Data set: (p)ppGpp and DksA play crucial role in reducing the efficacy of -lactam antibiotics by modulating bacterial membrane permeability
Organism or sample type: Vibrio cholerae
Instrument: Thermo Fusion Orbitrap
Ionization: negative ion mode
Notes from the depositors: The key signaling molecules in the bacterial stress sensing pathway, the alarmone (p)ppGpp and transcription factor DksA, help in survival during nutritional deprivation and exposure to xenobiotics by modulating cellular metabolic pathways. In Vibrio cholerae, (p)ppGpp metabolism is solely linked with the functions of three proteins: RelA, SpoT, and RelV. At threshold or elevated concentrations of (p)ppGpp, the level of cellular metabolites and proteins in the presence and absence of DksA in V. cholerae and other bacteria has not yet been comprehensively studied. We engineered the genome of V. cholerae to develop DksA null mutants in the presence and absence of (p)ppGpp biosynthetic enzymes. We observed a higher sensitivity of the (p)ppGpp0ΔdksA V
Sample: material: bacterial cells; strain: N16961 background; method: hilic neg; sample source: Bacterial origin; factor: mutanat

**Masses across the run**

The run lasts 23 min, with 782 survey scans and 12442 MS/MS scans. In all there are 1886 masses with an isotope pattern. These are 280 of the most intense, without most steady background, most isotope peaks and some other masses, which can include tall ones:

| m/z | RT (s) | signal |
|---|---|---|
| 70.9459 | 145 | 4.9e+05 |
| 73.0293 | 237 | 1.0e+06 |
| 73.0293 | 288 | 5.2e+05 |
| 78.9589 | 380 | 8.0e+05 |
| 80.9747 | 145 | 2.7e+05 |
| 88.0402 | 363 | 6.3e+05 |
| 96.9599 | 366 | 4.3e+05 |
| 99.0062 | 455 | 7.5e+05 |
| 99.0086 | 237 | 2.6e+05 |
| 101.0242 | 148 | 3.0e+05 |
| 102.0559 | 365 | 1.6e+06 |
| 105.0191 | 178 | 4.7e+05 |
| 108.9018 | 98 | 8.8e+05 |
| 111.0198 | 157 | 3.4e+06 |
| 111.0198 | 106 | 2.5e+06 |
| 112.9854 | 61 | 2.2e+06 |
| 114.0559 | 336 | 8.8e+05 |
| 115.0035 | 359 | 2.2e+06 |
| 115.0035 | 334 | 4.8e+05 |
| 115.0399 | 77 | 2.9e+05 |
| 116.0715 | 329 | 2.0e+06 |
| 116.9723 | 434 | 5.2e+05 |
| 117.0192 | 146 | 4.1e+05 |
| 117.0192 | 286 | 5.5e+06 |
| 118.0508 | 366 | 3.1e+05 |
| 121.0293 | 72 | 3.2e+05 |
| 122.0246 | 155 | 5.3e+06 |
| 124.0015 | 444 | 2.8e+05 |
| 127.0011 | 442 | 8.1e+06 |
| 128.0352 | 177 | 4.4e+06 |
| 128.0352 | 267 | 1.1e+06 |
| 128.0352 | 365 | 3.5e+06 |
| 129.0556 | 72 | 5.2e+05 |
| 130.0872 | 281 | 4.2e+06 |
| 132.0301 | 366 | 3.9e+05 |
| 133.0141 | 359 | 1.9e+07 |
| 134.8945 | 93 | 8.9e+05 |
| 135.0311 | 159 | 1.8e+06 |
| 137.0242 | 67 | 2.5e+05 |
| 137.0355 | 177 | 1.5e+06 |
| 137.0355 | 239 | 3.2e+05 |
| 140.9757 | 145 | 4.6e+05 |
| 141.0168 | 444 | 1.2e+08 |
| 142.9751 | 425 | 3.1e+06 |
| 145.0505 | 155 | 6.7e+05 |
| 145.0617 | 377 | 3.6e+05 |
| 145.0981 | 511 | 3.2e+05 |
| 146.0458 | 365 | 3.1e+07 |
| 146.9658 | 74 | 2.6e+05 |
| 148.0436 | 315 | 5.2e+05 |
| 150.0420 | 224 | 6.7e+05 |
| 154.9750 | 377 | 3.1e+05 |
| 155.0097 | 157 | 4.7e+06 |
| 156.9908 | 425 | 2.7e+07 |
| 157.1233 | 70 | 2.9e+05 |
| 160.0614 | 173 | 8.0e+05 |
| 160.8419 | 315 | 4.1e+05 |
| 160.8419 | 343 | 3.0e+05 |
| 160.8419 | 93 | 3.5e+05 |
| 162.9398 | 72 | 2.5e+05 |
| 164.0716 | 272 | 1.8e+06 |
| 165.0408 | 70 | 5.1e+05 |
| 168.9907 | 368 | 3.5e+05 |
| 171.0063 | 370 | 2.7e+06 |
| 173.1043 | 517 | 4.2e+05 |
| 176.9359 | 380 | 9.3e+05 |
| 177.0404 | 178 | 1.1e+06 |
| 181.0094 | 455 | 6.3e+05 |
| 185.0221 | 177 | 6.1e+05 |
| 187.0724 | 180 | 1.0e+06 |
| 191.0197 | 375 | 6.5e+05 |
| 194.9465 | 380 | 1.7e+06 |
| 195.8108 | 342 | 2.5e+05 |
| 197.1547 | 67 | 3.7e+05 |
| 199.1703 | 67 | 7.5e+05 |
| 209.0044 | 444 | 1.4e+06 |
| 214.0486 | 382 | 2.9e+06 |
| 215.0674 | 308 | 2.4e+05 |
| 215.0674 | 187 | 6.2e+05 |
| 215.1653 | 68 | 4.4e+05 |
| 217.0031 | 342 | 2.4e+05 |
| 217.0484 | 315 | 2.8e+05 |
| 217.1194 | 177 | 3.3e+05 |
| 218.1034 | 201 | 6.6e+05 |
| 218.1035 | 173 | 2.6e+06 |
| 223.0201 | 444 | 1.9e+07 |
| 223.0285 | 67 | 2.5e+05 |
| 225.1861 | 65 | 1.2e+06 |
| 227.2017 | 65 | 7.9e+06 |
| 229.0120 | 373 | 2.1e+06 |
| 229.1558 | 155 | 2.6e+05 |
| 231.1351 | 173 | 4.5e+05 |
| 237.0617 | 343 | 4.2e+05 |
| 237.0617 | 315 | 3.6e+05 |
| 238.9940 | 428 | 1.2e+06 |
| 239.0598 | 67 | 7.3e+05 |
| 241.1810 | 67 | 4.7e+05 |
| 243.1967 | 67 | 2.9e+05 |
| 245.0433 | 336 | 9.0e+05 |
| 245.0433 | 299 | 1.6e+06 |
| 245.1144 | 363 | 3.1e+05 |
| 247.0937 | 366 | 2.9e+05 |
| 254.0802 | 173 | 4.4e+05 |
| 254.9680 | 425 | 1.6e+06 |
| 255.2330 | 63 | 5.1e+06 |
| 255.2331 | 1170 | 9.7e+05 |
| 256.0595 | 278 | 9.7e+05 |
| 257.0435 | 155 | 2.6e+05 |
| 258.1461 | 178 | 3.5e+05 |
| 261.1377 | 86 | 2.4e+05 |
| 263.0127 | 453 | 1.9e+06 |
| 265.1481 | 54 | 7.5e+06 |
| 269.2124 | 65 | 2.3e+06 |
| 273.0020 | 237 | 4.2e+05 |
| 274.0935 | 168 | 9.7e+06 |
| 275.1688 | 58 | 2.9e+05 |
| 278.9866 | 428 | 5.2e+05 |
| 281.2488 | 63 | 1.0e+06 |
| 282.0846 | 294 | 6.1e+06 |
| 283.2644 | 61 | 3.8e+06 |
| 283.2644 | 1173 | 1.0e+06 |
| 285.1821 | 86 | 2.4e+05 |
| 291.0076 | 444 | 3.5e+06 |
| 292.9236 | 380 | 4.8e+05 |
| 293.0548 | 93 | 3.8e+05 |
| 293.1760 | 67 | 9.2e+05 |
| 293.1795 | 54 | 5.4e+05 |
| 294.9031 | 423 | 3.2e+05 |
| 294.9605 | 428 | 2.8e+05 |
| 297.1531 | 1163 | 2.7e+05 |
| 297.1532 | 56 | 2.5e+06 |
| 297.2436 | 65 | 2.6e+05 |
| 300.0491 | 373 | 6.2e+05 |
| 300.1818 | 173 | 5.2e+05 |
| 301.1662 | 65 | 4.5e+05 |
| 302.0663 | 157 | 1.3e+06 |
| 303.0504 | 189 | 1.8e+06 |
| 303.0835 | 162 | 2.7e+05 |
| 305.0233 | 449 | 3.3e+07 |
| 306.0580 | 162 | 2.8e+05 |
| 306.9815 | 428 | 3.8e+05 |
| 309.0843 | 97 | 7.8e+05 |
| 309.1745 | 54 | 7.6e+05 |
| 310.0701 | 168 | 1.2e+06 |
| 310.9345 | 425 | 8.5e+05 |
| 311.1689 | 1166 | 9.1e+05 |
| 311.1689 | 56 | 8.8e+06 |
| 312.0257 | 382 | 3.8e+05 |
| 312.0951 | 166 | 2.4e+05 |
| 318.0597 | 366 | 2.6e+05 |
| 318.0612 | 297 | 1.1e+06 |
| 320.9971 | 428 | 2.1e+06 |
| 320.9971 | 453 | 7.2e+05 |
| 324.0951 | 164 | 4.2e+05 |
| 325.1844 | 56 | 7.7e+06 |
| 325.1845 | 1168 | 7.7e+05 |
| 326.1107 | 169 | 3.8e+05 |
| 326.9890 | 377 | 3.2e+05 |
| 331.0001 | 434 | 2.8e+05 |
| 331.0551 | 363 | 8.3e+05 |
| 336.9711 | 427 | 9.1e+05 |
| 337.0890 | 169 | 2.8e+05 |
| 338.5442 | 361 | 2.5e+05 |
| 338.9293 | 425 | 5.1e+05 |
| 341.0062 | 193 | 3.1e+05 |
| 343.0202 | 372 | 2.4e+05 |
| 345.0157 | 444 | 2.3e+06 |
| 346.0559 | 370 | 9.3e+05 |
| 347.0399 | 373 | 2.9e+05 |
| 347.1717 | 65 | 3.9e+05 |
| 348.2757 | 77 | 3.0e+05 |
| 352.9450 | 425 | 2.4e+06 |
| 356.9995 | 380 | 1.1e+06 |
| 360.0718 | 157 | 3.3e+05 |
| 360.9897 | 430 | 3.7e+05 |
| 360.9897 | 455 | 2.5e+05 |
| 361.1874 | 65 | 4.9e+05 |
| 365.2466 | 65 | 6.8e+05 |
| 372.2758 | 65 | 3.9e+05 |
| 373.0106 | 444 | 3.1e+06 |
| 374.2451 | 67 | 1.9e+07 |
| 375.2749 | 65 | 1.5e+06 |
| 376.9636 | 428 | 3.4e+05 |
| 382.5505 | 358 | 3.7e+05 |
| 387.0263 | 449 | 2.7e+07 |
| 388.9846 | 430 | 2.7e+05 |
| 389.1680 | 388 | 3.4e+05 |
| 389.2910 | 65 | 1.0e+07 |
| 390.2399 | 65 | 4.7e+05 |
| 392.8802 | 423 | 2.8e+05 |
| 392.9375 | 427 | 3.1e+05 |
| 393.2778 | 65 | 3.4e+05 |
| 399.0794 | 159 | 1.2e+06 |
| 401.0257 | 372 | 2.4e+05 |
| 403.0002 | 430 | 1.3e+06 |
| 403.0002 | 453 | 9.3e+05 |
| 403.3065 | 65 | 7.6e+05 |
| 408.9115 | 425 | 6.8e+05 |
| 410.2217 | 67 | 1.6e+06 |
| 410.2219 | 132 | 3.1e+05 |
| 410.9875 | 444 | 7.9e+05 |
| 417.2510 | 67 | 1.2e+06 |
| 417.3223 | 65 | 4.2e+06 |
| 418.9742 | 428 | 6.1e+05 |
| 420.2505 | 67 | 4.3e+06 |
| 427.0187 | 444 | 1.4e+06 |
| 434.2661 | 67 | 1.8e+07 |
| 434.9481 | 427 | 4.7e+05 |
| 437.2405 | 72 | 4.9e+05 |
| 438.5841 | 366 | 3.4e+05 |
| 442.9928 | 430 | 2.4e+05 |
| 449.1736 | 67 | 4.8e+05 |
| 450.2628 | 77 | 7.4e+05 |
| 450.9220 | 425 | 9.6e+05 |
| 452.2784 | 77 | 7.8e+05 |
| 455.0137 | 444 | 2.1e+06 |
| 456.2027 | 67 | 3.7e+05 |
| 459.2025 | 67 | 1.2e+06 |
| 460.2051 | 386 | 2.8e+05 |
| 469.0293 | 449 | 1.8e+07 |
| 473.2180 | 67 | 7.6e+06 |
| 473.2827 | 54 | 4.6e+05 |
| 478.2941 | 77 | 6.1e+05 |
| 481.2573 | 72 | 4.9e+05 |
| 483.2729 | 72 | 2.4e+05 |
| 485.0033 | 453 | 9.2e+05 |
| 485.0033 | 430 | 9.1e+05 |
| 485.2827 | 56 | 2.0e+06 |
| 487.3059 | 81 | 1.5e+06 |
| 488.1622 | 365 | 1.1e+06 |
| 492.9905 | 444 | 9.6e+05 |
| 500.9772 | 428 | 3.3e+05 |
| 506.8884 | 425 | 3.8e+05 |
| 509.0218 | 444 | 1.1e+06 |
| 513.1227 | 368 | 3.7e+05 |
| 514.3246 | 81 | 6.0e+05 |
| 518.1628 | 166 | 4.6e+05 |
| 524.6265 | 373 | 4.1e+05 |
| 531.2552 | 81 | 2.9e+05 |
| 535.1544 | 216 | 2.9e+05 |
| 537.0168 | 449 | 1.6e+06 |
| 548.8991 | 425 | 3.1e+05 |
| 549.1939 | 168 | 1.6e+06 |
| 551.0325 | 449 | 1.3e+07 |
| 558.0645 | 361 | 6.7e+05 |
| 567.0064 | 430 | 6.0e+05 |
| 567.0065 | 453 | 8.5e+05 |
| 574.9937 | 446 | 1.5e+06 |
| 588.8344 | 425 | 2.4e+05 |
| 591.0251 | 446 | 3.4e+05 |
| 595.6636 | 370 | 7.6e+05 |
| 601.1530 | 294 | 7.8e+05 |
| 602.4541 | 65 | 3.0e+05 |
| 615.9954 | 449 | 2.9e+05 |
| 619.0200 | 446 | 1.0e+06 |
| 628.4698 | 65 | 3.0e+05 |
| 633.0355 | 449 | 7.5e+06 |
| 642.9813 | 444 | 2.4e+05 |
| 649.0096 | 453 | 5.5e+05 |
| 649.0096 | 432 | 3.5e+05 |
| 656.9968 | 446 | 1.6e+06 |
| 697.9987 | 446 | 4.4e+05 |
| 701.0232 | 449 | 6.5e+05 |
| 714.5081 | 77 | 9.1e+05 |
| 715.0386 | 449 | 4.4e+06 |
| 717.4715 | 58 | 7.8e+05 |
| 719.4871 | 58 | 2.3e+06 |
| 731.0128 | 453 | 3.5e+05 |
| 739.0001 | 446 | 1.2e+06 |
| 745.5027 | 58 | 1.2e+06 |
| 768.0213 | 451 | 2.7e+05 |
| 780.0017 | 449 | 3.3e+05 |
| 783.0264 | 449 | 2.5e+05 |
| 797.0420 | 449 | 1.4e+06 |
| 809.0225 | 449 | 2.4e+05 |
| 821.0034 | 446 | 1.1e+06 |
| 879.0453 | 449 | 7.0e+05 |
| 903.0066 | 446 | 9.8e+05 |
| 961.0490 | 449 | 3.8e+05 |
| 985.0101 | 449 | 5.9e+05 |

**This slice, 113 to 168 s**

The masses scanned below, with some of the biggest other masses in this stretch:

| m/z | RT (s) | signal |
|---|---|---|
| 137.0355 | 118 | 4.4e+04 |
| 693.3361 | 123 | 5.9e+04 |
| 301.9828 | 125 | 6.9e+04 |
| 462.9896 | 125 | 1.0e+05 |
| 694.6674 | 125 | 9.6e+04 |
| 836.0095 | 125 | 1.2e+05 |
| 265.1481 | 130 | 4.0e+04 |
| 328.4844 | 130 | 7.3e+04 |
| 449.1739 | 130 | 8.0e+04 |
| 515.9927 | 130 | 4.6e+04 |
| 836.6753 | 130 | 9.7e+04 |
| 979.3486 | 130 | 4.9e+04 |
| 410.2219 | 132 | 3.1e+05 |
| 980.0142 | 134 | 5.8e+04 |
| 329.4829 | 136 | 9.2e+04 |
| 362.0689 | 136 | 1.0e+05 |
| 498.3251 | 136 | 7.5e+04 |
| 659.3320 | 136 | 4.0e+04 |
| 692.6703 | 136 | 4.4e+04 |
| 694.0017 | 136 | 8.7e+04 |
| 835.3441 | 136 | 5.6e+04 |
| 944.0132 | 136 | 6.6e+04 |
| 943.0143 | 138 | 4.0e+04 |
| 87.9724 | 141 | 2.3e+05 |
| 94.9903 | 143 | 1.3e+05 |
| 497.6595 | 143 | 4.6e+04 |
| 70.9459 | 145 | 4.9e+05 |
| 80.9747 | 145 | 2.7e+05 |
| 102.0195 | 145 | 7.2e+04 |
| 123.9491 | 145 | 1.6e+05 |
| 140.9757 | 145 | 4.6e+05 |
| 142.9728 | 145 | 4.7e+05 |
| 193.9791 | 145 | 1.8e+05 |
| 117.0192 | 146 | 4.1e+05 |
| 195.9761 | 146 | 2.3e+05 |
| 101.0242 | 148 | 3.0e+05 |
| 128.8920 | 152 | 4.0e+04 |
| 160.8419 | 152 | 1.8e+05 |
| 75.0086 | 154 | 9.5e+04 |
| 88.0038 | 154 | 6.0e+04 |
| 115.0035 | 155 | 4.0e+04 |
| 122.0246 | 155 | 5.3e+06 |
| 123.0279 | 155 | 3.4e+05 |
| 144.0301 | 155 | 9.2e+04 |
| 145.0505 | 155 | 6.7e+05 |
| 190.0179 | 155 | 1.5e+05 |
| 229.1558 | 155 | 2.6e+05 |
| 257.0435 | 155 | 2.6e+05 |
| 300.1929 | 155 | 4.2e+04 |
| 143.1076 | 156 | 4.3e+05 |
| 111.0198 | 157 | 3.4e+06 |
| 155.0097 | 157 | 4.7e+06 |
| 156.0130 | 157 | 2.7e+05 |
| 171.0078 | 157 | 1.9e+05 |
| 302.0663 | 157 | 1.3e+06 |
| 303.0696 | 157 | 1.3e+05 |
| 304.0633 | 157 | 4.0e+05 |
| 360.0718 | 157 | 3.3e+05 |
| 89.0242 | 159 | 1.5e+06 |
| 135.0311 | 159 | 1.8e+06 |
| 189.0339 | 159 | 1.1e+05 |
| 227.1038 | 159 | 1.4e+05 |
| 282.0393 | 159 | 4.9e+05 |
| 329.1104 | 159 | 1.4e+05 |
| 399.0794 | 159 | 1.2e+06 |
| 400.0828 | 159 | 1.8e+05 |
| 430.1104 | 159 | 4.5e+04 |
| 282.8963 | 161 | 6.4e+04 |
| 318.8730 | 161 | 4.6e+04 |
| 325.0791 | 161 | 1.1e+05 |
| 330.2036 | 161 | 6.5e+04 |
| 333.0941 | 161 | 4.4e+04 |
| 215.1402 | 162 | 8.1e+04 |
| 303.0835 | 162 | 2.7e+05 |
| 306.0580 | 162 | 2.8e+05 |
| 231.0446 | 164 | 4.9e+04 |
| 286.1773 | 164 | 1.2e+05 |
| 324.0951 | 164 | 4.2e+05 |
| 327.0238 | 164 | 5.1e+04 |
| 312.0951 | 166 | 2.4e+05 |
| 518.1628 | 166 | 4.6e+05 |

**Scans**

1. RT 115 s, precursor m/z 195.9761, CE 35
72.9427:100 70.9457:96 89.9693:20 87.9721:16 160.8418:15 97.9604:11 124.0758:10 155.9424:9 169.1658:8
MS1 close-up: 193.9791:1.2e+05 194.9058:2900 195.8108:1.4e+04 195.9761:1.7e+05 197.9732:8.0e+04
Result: Reads as inorganic or metal-containing ion. Confidence 0.80.

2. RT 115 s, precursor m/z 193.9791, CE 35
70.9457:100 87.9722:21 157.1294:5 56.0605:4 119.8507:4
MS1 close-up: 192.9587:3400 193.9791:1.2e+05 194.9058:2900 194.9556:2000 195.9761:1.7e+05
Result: Reads as inorganic or metal-containing ion. Confidence 0.65.

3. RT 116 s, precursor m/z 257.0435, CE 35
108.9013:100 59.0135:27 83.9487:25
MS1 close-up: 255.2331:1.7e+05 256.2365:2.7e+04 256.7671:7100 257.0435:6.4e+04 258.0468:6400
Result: Reads as inorganic or metal-containing ion. A better scan would help confirm this. Confidence 0.78.

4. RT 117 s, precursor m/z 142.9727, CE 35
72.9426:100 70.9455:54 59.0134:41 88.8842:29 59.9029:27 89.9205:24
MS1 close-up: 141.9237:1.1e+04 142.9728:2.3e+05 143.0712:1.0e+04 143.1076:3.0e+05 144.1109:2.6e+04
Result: Reads as inorganic or metal-containing ion. A better scan would help confirm this. Confidence 0.78. The spectrum may be mixed.

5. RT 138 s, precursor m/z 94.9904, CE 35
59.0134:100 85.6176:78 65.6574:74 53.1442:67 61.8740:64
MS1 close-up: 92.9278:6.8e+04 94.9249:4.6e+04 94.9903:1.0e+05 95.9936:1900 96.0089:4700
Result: Best ion formula, uncertain: CH4O3P-. A better scan would help confirm this. Some main peaks are unassigned, so the spectrum may be mixed.

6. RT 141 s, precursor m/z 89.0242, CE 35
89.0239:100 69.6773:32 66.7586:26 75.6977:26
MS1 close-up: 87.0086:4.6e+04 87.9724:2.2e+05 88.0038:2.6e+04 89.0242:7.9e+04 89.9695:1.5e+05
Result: Best ion formula, uncertain: C3H5O3-. A better scan would help confirm this.

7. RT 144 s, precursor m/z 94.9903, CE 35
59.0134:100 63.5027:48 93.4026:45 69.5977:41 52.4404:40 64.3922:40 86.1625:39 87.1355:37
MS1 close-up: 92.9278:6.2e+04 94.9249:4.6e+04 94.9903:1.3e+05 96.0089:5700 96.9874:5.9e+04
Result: Best ion formula, uncertain: CH4O3P-. A better scan would help confirm this. Some main peaks are unassigned, so the spectrum may be mixed.

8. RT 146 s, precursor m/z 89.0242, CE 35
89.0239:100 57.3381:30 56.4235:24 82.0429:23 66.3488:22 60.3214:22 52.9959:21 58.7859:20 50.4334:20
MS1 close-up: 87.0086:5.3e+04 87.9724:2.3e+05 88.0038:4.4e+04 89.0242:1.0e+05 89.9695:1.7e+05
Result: Best ion formula, uncertain: C3H5O3-. A better scan would help confirm this. Some main peaks are unassigned, so the spectrum may be mixed.

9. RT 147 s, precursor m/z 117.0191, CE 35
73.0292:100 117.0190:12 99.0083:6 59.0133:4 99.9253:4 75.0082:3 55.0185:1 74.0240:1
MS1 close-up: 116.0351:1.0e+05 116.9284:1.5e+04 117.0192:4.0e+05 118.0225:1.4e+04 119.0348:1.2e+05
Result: [M-H]- of C4H6O4, probably Succinic acid, O=C(O)CCC(=O)O. Confidence 0.78.
Possible structures for C4H6O4 [M-H]- (probability):
78% Succinic acid, O=C(O)CCC(=O)O
22% not listed
Fragment ions:
117.0190 C4H5O4- precursor
99.0083 C4H3O3- loss of H2O
73.0292 C3H5O2- loss of CO2
59.0133 C2H3O2- acetate or sugar cross-ring ion

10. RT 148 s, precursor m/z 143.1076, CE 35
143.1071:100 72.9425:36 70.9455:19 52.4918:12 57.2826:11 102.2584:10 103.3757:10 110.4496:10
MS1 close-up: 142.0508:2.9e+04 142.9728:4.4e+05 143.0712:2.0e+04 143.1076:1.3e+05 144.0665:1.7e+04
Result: The ion is C8H15O2-. A better scan would help confirm this. The spectrum may be mixed.

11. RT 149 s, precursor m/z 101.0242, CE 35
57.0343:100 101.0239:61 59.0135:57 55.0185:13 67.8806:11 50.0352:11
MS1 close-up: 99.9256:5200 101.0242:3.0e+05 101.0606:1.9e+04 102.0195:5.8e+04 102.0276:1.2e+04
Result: The ion is C4H5O3-. Confidence 0.99.
Fragment ions:
101.0239 C4H5O3- precursor
59.0135 C2H3O2- loss of C2H2O
57.0343 C3H5O- loss of CO2
55.0185 C3H3O- loss of CH2O2

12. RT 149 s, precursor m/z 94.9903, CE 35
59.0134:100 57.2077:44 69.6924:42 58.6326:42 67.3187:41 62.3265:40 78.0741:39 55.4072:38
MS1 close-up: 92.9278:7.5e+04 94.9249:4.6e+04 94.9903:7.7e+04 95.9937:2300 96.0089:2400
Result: Best ion formula, uncertain: C2H4ClO2-. A better scan would help confirm this. Some main peaks are unassigned, so the spectrum may be mixed.

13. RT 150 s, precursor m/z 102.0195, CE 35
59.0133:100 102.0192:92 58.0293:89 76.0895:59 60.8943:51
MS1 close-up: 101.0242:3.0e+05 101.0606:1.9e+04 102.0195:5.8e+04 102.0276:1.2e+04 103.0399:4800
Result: C3H4NO3-; most likely C3H5NO3 as [M-H]-. No structure assigned. Confidence 0.72.
Possible structures for C3H5NO3 [M-H]- (probability):
13% 3-amino-3-oxopropanoic acid, NC(=O)CC(=O)O
13% 3-aminooxirane-2-carboxylic acid, NC1OC1C(=O)O
6% N-formylglycine, O=CNCC(=O)O
68% not listed
Fragment ions:
102.0192 C3H4NO3- precursor
59.0133 C2H3O2- loss of HNCO
58.0293 C2H4NO- loss of CO2

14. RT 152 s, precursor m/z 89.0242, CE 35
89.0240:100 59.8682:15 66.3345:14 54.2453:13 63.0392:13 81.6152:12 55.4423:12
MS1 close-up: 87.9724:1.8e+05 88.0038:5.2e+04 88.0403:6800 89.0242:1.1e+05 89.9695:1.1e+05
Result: Best ion formula, uncertain: C3H5O3-. A better scan would help confirm this.

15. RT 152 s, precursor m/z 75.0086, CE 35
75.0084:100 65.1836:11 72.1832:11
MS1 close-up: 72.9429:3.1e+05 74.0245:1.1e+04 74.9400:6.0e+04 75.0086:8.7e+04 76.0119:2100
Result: The ion is C2H3O3-. A better scan would help confirm this.

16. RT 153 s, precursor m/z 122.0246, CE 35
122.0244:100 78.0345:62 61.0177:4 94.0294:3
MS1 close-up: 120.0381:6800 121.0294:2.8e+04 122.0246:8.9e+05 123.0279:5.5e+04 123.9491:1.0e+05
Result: [M-H]- of C6H5NO2; best candidate, uncertain: nicotinic acid, O=C(O)c1cccnc1. Confidence 0.52.
Possible structures for C6H5NO2 [M-H]- (probability):
52% nicotinic acid, O=C(O)c1cccnc1
6% Isonicotinic acid, O=C(O)c1ccncc1
6% 2-hydroxyazepin-4-one, O=c1cccnc(O)c1
36% not listed
Fragment ions:
122.0244 C6H4NO2- precursor
94.0294 C5H4NO- loss of CO
78.0345 C5H4N- loss of CO2

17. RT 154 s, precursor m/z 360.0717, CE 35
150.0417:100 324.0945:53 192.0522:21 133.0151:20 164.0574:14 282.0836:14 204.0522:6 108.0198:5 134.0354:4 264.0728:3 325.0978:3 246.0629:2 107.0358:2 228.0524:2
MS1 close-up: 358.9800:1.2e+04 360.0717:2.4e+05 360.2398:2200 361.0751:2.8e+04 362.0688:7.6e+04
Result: C12H15ClN5O6-; most likely C12H15N5O6 as [M+Cl]-. No structure assigned. Confidence 0.98.
Possible structures for C12H15N5O6 [M+Cl]- (probability):
18% CC(=O)OCC1OC(n2cnc3c(=O)[nH]c(N)nc32)C(O)C1O
6% CC(=O)Nc1nc2c(ncn2C2OC(CO)C(O)C2O)c(=O)[nH]1
76% not listed
Fragment ions:
324.0945 C12H14N5O6- loss of HCl
282.0836 C10H12N5O5- loss of C2H3ClO
204.0522 C8H6N5O2-
192.0522 C7H6N5O2-
164.0574 C6H6N5O-
150.0417 C5H4N5O-
134.0354 C6H4N3O-
108.0198 C4H2N3O-

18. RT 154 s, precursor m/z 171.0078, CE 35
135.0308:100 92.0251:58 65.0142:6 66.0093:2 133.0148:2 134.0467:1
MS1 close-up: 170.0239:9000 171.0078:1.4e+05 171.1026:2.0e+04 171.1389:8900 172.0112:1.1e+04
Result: The ion is C5H4ClN4O-. Confidence 1.00.
Fragment ions:
135.0308 C5H3N4O- loss of HCl
92.0251 C4H2N3- loss of CH2ClNO
65.0142 C3HN2-

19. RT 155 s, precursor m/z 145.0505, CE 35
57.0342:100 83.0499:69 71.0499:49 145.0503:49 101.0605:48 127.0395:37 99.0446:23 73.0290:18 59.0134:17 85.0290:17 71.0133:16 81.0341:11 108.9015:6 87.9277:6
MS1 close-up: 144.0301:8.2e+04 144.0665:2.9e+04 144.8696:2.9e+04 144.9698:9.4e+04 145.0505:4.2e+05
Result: The ion is C6H9O4-. Confidence 1.00.
Fragment ions:
145.0503 C6H9O4- precursor
127.0395 C6H7O3- loss of H2O
101.0605 C5H9O2- loss of CO2
99.0446 C5H7O2- loss of CH2O2
85.0290 C4H5O2- loss of C2H4O2
83.0499 C5H7O- loss of CH2O3
81.0341 C5H5O- loss of CH2O2 + H2O
73.0290 C3H5O2- loss of C3H4O2
71.0499 C4H7O- loss of C2H2O3
71.0133 C3H3O2- loss of C3H6O2
59.0134 C2H3O2- loss of C4H6O2
57.0342 C3H5O- loss of C3H4O3

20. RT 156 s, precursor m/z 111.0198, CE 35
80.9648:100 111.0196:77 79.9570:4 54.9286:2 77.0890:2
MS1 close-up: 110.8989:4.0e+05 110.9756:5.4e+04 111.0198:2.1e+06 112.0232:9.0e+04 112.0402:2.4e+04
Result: The ion is C4H3N2O2-. May be an in-source fragment. Some main peaks are unassigned, so the spectrum may be mixed.

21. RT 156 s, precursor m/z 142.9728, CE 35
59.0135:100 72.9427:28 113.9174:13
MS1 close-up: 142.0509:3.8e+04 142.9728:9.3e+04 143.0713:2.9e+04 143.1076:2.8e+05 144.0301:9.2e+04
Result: Reads as inorganic or metal-containing ion. A better scan would help confirm this. Confidence 0.78. The spectrum may be mixed.

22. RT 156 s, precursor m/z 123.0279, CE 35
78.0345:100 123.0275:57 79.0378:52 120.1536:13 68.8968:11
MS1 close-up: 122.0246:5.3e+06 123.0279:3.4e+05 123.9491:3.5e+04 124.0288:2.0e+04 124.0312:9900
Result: C6H4NO2-; most likely C6H5NO2 as [M-H]-. No structure assigned. The selected precursor is its M+1 isotope peak. Confidence 0.91.

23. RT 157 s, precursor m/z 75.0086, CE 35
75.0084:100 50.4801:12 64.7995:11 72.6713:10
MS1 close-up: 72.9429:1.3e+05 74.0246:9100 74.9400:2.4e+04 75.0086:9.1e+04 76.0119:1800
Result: The ion is C2H3O3-. A better scan would help confirm this.

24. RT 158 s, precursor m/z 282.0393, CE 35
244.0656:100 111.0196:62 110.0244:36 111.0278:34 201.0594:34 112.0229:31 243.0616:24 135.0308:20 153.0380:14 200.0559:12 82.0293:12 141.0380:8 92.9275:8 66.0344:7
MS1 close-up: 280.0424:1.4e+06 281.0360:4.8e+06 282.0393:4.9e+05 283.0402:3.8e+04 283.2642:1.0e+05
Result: No annotation.

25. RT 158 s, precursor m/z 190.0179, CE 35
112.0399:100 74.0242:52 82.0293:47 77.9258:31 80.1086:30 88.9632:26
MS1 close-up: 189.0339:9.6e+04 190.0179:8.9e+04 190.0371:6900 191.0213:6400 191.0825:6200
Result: C6H8NO4S-; most likely C6H9NO4S as [M-H]-. No structure assigned. Confidence 0.80.
Possible structures for C6H9NO4S [M-H]- (probability):
8% 2-methyl-1,3-thiazolidine-2,4-dicarboxylic acid, CC1(C(=O)O)NC(C(=O)O)CS1
4% 2-[(1,1-dioxo-2,3-dihydrothiophen-3-yl)amino]acetic acid, O=C(O)CNC1C=CS(=O)(=O)C1
88% not listed
Fragment ions:
112.0399 C5H6NO2- loss of CH2O2S
82.0293 C4H4NO-
74.0242 C2H4NO2-

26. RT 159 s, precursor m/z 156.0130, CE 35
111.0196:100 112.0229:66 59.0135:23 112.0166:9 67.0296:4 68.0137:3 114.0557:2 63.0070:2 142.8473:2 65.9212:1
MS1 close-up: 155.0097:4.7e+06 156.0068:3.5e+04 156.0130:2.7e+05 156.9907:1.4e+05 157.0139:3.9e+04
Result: C5H3N2O4-; most likely C5H4N2O4 as [M-H]-. No structure assigned. The selected precursor is its M+1 isotope peak. Confidence 0.92.

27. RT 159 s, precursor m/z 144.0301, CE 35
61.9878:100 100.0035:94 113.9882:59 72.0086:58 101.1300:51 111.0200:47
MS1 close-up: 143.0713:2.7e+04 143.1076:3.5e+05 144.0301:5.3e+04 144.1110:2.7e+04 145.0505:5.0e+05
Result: The ion is C5H6NO4-. Confidence 0.94.
Fragment ions:
100.0035 C3H2NO3- loss of C2H4O
72.0086 C2H2NO2- loss of C3H4O2

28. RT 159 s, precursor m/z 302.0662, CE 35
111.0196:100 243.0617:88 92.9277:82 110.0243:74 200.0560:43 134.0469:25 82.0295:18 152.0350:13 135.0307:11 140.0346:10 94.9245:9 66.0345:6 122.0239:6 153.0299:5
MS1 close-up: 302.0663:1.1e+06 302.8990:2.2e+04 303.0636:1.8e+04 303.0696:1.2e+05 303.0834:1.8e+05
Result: C10H13ClN5O4-; most likely C10H13N5O4 as [M+Cl]-. No structure assigned. Another ion of the same compound would help confirm this. Confidence 0.86.
Fragment ions:
153.0299 C6H5N2O3-
152.0350 C7H6NO3-
135.0307 C5H3N4O-
134.0469 C5H4N5-
111.0196 C4H3N2O2-
110.0243 C5H4NO2-
82.0295 C4H4NO-
66.0345 C4H4N-

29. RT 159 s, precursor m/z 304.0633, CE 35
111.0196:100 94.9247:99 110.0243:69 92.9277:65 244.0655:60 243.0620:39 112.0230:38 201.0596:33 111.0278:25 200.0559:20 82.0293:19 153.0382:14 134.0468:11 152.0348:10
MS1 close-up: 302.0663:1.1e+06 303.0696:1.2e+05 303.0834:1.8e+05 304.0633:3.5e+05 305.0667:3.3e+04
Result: Reads as inorganic or metal-containing ion. A better scan would help confirm this. Confidence 0.78.

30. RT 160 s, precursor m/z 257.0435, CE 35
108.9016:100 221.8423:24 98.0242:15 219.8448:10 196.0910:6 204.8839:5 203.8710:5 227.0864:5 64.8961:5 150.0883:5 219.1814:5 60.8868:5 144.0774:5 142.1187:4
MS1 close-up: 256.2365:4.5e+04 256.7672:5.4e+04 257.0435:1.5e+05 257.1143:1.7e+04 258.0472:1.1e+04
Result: Reads as inorganic or metal-containing ion. Confidence 0.80.

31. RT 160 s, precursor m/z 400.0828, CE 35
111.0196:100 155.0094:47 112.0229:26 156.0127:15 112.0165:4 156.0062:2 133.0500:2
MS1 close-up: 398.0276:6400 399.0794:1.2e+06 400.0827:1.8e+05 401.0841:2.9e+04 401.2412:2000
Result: Candidate ion formulas, none certain: C15H20N3O6P2-, score 0.14.

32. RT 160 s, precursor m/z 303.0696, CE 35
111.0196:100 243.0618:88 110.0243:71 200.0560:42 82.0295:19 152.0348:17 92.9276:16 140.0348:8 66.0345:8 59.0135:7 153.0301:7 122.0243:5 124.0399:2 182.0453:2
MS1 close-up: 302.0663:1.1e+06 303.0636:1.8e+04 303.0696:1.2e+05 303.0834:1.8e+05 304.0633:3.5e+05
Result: [M+Cl]- of C10H13N5O4; a weak lead is Adenosine, Nc1ncnc2c1ncn2C1OC(CO)C(O)C1O or something close to it. The selected precursor is its M+1 isotope peak. Confidence 0.52. The spectrum may be mixed.

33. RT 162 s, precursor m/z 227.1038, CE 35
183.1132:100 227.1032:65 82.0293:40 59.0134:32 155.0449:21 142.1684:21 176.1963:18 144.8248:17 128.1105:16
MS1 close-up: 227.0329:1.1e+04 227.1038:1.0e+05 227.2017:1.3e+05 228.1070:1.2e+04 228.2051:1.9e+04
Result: C10H15N2O4-; most likely C10H16N2O4 as [M-H]-. No structure assigned. Confidence 0.83. The spectrum may be mixed.
Possible structures for C10H16N2O4 [M-H]- (probability):
23% Pyroglutamylvaline, CC(C)C(NC(=O)C1CCC(=O)N1)C(=O)O
9% 3-(3,6-dioxo-5-propan-2-ylpiperazin-2-yl)propanoic acid, CC(C)C1NC(=O)C(CCC(=O)O)NC1=O
68% not listed
Fragment ions:
227.1032 C10H15N2O4- precursor
183.1132 C9H15N2O2- loss of CO2
155.0449 C6H7N2O3- loss of C4H8O
82.0293 C4H4NO-
59.0134 C2H3O2-

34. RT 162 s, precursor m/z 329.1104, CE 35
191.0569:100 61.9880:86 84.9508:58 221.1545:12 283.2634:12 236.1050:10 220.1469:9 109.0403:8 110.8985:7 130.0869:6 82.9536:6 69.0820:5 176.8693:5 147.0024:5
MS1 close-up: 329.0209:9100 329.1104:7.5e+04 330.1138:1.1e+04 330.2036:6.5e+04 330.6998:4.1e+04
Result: No confident match or formula.

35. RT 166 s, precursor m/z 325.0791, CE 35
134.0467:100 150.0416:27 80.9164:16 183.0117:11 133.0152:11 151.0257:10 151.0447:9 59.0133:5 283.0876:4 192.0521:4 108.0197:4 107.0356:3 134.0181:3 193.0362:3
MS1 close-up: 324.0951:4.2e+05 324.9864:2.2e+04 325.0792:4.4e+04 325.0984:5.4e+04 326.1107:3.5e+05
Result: Best ion formula, uncertain: C12H13N4O7-. A better scan would help confirm this. The spectrum may be mixed.

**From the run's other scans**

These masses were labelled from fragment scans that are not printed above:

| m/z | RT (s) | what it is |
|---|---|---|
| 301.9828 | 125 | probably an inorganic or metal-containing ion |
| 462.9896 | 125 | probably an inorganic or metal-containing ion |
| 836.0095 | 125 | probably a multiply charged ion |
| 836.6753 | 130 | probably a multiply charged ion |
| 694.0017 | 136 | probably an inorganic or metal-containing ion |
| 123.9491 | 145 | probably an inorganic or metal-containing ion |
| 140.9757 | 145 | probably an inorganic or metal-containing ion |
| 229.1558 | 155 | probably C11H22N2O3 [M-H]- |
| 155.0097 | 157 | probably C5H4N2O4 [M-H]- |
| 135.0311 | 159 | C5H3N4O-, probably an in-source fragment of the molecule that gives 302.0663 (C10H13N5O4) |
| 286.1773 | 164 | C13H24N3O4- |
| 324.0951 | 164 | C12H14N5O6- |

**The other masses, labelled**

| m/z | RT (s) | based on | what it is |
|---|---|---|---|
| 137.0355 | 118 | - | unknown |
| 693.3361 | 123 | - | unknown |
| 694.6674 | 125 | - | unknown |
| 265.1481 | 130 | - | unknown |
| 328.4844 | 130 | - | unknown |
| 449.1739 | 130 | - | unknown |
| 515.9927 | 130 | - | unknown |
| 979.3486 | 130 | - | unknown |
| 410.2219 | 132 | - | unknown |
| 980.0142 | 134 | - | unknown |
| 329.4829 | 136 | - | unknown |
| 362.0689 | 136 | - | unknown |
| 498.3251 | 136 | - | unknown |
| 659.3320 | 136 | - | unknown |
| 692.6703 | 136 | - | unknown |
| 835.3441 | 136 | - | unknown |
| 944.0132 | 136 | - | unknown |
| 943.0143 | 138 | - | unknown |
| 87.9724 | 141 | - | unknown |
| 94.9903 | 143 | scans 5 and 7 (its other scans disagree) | tentatively CH4O3P- (the spectrum may be mixed) |
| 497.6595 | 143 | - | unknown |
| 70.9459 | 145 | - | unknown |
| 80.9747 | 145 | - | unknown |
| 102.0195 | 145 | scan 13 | probably C3H5NO3 [M-H]- |
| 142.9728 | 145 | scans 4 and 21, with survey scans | probably an isotope peak of 140.9757 |
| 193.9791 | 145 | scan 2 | probably an inorganic or metal-containing ion |
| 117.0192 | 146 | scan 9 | likely Succinic acid, C4H6O4 [M-H]- |
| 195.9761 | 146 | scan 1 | probably an inorganic or metal-containing ion |
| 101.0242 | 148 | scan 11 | C4H5O3- |
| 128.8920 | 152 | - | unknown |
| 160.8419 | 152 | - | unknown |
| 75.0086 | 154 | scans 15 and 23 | probably C2H3O3- |
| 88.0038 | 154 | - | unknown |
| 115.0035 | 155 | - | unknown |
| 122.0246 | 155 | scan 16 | tentatively nicotinic acid, C6H5NO2 [M-H]- |
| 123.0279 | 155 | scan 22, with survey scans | probably an isotope peak of 122.0246 |
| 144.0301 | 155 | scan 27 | C5H6NO4- |
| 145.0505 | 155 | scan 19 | C6H9O4- |
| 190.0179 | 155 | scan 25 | probably C6H9NO4S [M-H]- |
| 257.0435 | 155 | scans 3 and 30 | probably an inorganic or metal-containing ion |
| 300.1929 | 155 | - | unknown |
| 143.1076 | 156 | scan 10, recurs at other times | probably C8H15O2- (the spectrum may be mixed) (perhaps background, or a peak's tail) |
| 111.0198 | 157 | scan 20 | probably C4H3N2O2- (the spectrum may be mixed) |
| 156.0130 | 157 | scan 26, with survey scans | probably an isotope peak of 155.0097 |
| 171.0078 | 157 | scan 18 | C5H4ClN4O- |
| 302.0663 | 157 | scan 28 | probably C10H13N5O4 [M+Cl]- |
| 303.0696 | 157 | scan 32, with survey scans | probably an isotope peak of 302.0663 |
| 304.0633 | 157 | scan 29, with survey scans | probably an isotope peak of 302.0663 |
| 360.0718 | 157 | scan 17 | probably C12H15N5O6 [M+Cl]- |
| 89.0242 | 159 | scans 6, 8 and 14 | tentatively C3H5O3- |
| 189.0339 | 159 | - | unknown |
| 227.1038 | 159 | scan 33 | probably C10H16N2O4 [M-H]- (the spectrum may be mixed) |
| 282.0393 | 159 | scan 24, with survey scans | probably an isotope peak of 279.0392 |
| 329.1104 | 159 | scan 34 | unknown |
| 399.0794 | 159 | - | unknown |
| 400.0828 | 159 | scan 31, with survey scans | probably an isotope peak of 399.0794 |
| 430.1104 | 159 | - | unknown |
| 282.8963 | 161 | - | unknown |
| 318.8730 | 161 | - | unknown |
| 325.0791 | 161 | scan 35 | tentatively C12H13N4O7- (the spectrum may be mixed) |
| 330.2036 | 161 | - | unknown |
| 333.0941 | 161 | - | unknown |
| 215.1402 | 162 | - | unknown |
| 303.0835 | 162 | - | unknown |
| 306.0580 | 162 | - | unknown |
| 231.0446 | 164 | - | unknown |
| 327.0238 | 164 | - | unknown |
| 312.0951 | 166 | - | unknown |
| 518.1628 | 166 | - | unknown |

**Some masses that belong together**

- At 157 s, 2 masses probably come from one molecule, C10H13N5O4: 302.0663 [M+Cl]- and 135.0311 fragment.